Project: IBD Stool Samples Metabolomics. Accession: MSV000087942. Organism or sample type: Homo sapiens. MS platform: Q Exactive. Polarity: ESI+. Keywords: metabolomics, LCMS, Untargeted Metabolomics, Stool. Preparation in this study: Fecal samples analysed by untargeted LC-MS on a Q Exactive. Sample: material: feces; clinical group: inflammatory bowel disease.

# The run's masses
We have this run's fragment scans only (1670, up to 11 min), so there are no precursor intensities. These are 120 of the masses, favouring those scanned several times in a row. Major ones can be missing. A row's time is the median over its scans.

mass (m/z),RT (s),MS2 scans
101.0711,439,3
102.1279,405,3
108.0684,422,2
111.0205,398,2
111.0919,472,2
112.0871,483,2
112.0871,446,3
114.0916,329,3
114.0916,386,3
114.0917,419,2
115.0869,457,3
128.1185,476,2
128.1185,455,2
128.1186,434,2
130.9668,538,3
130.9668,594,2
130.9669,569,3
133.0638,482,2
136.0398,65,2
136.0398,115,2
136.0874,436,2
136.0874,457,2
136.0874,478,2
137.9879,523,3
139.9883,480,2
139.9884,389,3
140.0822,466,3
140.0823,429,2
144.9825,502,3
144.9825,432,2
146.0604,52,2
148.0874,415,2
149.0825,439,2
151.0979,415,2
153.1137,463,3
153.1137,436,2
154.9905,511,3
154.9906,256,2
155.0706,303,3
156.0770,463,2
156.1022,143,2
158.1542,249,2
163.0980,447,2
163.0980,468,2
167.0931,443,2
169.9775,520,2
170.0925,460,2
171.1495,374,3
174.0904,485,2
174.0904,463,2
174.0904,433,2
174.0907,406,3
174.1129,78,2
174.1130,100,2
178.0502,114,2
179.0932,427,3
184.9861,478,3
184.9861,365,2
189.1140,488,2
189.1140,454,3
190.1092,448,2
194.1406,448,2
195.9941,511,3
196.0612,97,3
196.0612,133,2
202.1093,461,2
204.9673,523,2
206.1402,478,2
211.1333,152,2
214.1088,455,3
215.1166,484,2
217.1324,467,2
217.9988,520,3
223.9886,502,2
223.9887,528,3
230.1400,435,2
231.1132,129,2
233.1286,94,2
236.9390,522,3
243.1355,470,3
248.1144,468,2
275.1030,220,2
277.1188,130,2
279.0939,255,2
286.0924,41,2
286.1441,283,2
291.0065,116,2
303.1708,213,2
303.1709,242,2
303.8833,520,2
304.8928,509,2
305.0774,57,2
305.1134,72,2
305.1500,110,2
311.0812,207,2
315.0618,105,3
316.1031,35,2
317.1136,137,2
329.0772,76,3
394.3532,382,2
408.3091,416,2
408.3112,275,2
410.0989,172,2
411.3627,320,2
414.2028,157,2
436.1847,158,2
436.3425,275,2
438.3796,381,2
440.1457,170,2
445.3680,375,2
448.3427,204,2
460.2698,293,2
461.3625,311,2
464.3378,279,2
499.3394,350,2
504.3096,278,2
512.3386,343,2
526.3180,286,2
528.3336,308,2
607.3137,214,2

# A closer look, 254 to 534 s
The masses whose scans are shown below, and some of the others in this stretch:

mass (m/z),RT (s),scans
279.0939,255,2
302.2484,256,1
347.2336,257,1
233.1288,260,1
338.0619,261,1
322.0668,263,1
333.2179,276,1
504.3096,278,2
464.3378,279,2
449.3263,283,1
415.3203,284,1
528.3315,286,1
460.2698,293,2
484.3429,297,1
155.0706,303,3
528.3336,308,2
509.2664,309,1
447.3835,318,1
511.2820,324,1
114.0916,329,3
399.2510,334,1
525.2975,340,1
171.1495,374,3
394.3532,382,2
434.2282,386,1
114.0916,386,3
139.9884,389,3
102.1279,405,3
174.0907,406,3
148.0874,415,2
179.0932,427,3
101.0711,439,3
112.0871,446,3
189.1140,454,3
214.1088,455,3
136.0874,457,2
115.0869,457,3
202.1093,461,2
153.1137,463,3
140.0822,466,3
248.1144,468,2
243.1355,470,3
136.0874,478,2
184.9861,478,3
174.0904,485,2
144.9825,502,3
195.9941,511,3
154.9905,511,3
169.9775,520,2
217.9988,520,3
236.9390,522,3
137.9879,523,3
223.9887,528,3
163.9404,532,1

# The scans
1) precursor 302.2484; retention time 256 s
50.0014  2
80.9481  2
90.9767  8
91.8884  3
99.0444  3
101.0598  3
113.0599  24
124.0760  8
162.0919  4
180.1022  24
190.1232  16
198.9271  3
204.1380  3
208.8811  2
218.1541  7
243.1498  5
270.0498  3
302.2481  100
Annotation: Best ion formula, uncertain: C20H32NO+. This ion alone may not settle the call.

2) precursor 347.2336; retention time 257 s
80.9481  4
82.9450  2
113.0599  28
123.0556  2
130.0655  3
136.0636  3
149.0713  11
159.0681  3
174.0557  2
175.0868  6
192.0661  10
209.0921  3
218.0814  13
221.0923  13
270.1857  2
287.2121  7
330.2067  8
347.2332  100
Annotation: Ion C20H31N2O3+, likely [M+H]+ of C20H30N2O3; structure open. (p = 0.83).
Assigned peaks: 113.0599 C6H9O2+; 123.0556 C6H7N2O+; 130.0655 C9H8N+; 149.0713 C8H9N2O+; 159.0681 C10H9NO+•; 174.0557 C10H8NO2+; 175.0868 C10H11N2O+; 192.0661 C10H10NO3+; 209.0921 C10H13N2O3+; 218.0814 C12H12NO3+; 221.0923 C11H13N2O3+; 270.1857 C18H24NO+; 287.2121 C18H27N2O+; 330.2067 C20H28NO3+; 347.2332 C20H31N2O3+ (precursor)

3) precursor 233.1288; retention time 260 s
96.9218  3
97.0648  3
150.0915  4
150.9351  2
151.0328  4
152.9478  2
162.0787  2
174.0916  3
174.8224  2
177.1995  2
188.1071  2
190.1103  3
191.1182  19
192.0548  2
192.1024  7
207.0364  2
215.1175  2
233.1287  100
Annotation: The ion is C13H17N2O2+. (p = 0.94).
Assigned peaks: 97.0648 C6H9O+; 150.0915 C9H12NO+; 162.0787 C9H10N2O+•; 174.0916 C11H12NO+; 188.1071 C12H14NO+; 190.1103 C11H14N2O+•; 191.1182 C11H15N2O+; 192.1024 C11H14NO2+; 215.1175 C13H15N2O+; 233.1287 C13H17N2O2+ (precursor)

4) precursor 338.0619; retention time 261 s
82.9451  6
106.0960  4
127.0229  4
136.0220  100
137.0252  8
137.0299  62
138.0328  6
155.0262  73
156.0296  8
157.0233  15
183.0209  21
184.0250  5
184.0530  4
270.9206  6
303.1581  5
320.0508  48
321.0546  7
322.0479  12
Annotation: Ion C16H17ClNO3S+, likely [M+H]+ of C16H16ClNO3S; structure open. (p = 0.99). Likely class: Carboxylic acids and derivatives.
Assigned peaks: 136.0220 C7H6NS+; 137.0299 C7H7NS+•; 155.0262 C8H8ClO+; 183.0209 C9H8ClO2+; 184.0530 C9H11ClNO+; 320.0508 C16H15ClNO2S+
Chance of each structure for C16H16ClNO3S [M+H]+: 14% COC(=O)C(c1ccccc1Cl)N1Cc2ccsc2C(O)C1 (in silico); 86% none of these

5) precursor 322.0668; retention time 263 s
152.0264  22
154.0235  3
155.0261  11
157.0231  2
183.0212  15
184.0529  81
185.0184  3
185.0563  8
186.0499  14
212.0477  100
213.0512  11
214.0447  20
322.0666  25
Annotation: Level 2: Clopidogrel | C16H16ClNO2S | [M+H]+ | c1ccc(Cl)c(C(C(=O)OC)N2CCc3sccc3C2)c1. Compound class: Carboxylic acids and derivatives.
Assigned peaks: 152.0264 C8H7ClN+; 155.0261 C8H8ClO+; 183.0212 C9H8ClO2+ (*C(C(=O)OC)c1ccccc1Cl); 184.0529 C9H11ClNO+; 185.0184 C9H10ClS+; 186.0499 C12H10S+•; 212.0477 C10H11ClNO2+; 214.0447 C10H13ClNS+; 322.0666 C16H17ClNO2S+ (precursor)

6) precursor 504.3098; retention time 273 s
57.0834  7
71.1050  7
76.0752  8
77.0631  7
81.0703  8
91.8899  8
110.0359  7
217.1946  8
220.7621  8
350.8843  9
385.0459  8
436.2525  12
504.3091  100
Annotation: Best ion formula, uncertain: C27H47KNO5+. This ion alone may not settle the call.

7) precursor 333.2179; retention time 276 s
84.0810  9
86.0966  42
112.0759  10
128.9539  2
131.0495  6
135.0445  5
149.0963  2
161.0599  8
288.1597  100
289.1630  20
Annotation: Best ion formula, uncertain: C19H29N2O3+. This ion alone may not settle the call. (p = 0.70).
Assigned peaks: 84.0810 C5H10N+; 86.0966 C5H12N+; 112.0759 C6H10NO+; 131.0495 C9H7O+; 135.0445 C8H7O2+; 161.0599 C10H9O2+; 288.1597 C17H22NO3+

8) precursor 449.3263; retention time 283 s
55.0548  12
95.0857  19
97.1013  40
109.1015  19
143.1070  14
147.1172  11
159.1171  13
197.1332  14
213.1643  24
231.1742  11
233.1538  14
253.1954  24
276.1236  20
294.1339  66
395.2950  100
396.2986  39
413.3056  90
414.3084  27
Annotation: The ion is C27H45O5+. (p = 0.99). Likely class: Steroids and steroid derivatives.
Assigned peaks: 55.0548 C4H7+; 95.0857 C7H11+; 97.1013 C7H13+; 109.1015 C8H13+; 143.1070 C8H15O2+; 147.1172 C11H15+; 159.1171 C12H15+; 197.1332 C15H17+; 213.1643 C16H21+; 231.1742 C16H23O+; 233.1538 C15H21O2+; 395.2950 C27H39O2+; 413.3056 C27H41O3+

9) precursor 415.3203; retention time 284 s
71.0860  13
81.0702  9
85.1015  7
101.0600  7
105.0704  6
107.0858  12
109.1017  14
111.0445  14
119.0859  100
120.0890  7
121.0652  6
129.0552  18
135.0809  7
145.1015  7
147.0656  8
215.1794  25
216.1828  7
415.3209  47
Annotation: Best ion formula, uncertain: C27H43O3+. (p = 0.53).
Assigned peaks: 71.0860 C5H11+; 81.0702 C6H9+; 85.1015 C6H13+; 101.0600 C5H9O2+; 105.0704 C8H9+; 107.0858 C8H11+; 109.1017 C8H13+; 111.0445 C6H7O2+; 119.0859 C9H11+; 121.0652 C8H9O+; 129.0552 C6H9O3+; 135.0809 C9H11O+; 145.1015 C11H13+; 215.1794 C16H23+; 415.3209 C27H43O3+ (precursor)

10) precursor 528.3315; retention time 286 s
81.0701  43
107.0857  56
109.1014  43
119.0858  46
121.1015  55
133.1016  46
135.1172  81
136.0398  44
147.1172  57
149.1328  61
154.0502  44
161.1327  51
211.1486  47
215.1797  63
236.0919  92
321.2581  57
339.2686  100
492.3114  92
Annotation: Ion C31H46NO6+, likely [M+H]+ of C31H45NO6; structure open. (p = 0.89). Likely class: Steroids and steroid derivatives.
Assigned peaks: 81.0701 C6H9+; 107.0857 C8H11+; 109.1014 C8H13+; 119.0858 C9H11+; 121.1015 C9H13+; 133.1016 C10H13+; 135.1172 C10H15+; 136.0398 C7H6NO2+; 147.1172 C11H15+; 149.1328 C11H17+; 154.0502 C7H8NO3+; 161.1327 C12H17+; 211.1486 C16H19+; 215.1797 C16H23+; 236.0919 C12H14NO4+; 321.2581 C24H33+; 339.2686 C24H35O+; 492.3114 C31H42NO4+
Chance of each structure for C31H45NO6 [M+H]+: 15% CC(CCC(=O)Nc1ccc(O)c(C(=O)O)c1)C1CCC2C3CCC4CC(O)CCC4(C)C3CC(O)C12C (in silico); 6% CC(CCC(=O)Nc1ccc(O)c(C(=O)O)c1)C1CCC2C3C(O)CC4CC(O)CCC4(C)C3CCC12C; 79% none of these

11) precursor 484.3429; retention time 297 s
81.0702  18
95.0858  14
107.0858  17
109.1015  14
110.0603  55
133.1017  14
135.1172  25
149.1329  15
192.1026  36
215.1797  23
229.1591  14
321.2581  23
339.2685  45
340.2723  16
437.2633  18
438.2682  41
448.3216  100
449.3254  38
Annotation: Ion C30H46NO4+, likely [M+H]+ of C30H45NO4; structure open. (p = 0.96). Likely class: Steroids and steroid derivatives.
Assigned peaks: 81.0702 C6H9+; 95.0858 C7H11+; 107.0858 C8H11+; 109.1015 C8H13+; 110.0603 C6H8NO+; 133.1017 C10H13+; 135.1172 C10H15+; 149.1329 C11H17+; 192.1026 C11H14NO2+; 215.1797 C16H23+; 229.1591 C16H21O+; 321.2581 C24H33+; 339.2685 C24H35O+; 448.3216 C30H42NO2+
Chance of each structure for C30H45NO4 [M+H]+: 13% CC(CCC(=O)Nc1ccccc1O)C1CCC2C3CCC4CC(O)CCC4(C)C3CC(O)C12C (in silico); 87% none of these

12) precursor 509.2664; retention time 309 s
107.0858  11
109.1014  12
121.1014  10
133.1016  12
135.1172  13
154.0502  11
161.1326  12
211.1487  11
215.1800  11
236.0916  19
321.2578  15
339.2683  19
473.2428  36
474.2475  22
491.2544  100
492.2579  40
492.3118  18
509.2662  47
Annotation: By mass alone: 161.1326 C12H17+, 154.0502 C7H8NO3+, 135.1172 C10H15+, 133.1016 C10H13+, 121.1014 C9H13+, 109.1014 C8H13+, 107.0858 C8H11+.

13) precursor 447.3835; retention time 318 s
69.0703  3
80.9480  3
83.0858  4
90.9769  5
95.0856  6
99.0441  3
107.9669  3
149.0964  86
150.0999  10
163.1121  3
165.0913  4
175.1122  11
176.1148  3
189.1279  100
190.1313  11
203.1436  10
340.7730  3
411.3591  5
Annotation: Ion C29H51O3+, likely [M+H]+ of C29H50O3; structure open. (p = 0.96).
Assigned peaks: 95.0856 C7H11+; 149.0964 C10H13O+; 175.1122 C12H15O+; 189.1279 C13H17O+; 203.1436 C14H19O+
Chance of each structure for C29H50O3 [M+H]+: 7% 13-hydroxy-alpha-tocopherol, Cc1c(C)c2c(c(C)c1O)CCC(C)(CCCC(C)CCCC(C)CCCC(C)CO)O2; 5% Cc1c(C)c2c(c(C)c1O)CCC(C)(CCCC(C)CCCC(C)CCCC(C)(C)O)O2; 3% Tocopherylquinone, CC1=C(C)C(=O)C(CCC(C)(O)CCCC(C)CCCC(C)CCCC(C)C)=C(C)C1=O; 85% none of these

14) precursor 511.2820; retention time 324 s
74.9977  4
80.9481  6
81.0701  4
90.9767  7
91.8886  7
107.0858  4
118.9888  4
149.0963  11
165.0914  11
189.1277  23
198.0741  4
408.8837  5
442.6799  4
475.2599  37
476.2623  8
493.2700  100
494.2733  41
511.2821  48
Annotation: Best ion formula, uncertain: C29H39N2O6+. (p = 0.56).
Assigned peaks: 107.0858 C8H11+; 149.0963 C10H13O+; 165.0914 C10H13O2+; 189.1277 C13H17O+; 475.2599 C29H35N2O4+; 493.2700 C29H37N2O5+; 511.2821 C29H39N2O6+ (precursor)

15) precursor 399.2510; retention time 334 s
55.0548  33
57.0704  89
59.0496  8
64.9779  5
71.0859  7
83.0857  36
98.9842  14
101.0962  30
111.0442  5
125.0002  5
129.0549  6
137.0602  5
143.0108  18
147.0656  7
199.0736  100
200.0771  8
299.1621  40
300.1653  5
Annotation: The ion is C18H40O7P+. (p = 1.00). Likely class: Organic phosphoric acids and derivatives.
Assigned peaks: 55.0548 C4H7+; 57.0704 C4H9+; 59.0496 C3H7O+; 71.0859 C5H11+; 83.0857 C6H11+; 98.9842 H4O4P+; 101.0962 C6H13O+; 111.0442 C6H7O2+; 125.0002 C2H6O4P+; 129.0549 C6H9O3+; 137.0602 C8H9O2+; 143.0108 C2H8O5P+; 147.0656 C6H11O4+; 199.0736 C6H16O5P+; 299.1621 C12H28O6P+

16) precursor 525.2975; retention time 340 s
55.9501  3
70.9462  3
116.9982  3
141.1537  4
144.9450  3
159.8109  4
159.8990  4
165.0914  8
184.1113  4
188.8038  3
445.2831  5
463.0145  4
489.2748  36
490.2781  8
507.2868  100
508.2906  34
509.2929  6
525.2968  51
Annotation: Mass differences fit H2O to 507.2868. By mass alone: 165.0914 C10H13O2+.

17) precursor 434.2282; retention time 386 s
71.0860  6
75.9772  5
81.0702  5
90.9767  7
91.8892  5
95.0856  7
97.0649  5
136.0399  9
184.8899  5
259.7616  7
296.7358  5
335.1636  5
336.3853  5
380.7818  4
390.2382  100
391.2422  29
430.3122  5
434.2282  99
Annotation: Mass differences fit CO2 to 390.2382. By mass alone: 97.0649 C6H9O+, 95.0856 C7H11+, 71.0860 C5H11+. Formula candidates: C18H38NNaO7P+ 0.33.

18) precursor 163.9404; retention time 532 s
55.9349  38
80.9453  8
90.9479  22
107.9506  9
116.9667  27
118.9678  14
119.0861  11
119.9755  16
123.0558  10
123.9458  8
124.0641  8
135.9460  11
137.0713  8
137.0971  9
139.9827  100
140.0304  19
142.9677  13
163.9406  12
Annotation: Likely inorganic or metal-containing ion. (p = 0.80)

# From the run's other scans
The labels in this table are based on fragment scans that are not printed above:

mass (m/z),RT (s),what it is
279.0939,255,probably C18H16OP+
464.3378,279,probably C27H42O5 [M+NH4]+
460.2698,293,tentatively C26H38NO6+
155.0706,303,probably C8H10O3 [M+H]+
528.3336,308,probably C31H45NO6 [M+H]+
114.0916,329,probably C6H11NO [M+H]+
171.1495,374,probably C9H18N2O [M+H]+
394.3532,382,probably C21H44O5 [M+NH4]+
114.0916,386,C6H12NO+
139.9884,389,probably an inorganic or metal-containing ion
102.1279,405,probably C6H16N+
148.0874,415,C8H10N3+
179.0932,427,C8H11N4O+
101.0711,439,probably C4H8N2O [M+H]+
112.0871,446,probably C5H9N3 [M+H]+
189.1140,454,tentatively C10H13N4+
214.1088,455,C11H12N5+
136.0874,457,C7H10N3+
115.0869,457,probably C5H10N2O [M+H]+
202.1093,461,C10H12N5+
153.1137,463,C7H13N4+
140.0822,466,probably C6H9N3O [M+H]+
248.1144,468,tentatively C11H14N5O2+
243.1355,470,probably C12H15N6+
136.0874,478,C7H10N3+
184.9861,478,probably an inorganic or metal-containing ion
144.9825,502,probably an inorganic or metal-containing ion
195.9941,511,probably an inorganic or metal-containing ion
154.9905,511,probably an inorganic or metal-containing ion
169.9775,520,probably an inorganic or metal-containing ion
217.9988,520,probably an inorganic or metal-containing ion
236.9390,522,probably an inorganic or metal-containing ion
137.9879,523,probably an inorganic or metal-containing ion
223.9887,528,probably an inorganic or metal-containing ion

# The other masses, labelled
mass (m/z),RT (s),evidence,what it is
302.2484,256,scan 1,tentatively C20H32NO+
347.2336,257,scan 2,probably C20H30N2O3 [M+H]+
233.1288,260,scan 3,C13H17N2O2+
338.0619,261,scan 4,probably C16H16ClNO3S [M+H]+
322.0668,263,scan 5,"putatively Clopidogrel, C16H16ClNO2S [M+H]+"
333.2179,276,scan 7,tentatively C19H29N2O3+
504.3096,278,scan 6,tentatively C27H47KNO5+
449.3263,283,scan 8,C27H45O5+
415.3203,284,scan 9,tentatively C27H43O3+
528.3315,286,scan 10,probably C31H45NO6 [M+H]+
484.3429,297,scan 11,probably C30H45NO4 [M+H]+
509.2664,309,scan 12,unlabelled
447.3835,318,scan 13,probably C29H50O3 [M+H]+
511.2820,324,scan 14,tentatively C29H39N2O6+
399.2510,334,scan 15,C18H40O7P+
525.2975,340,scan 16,unlabelled
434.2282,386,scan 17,unlabelled
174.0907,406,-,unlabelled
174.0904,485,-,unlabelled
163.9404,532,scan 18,probably an inorganic or metal-containing ion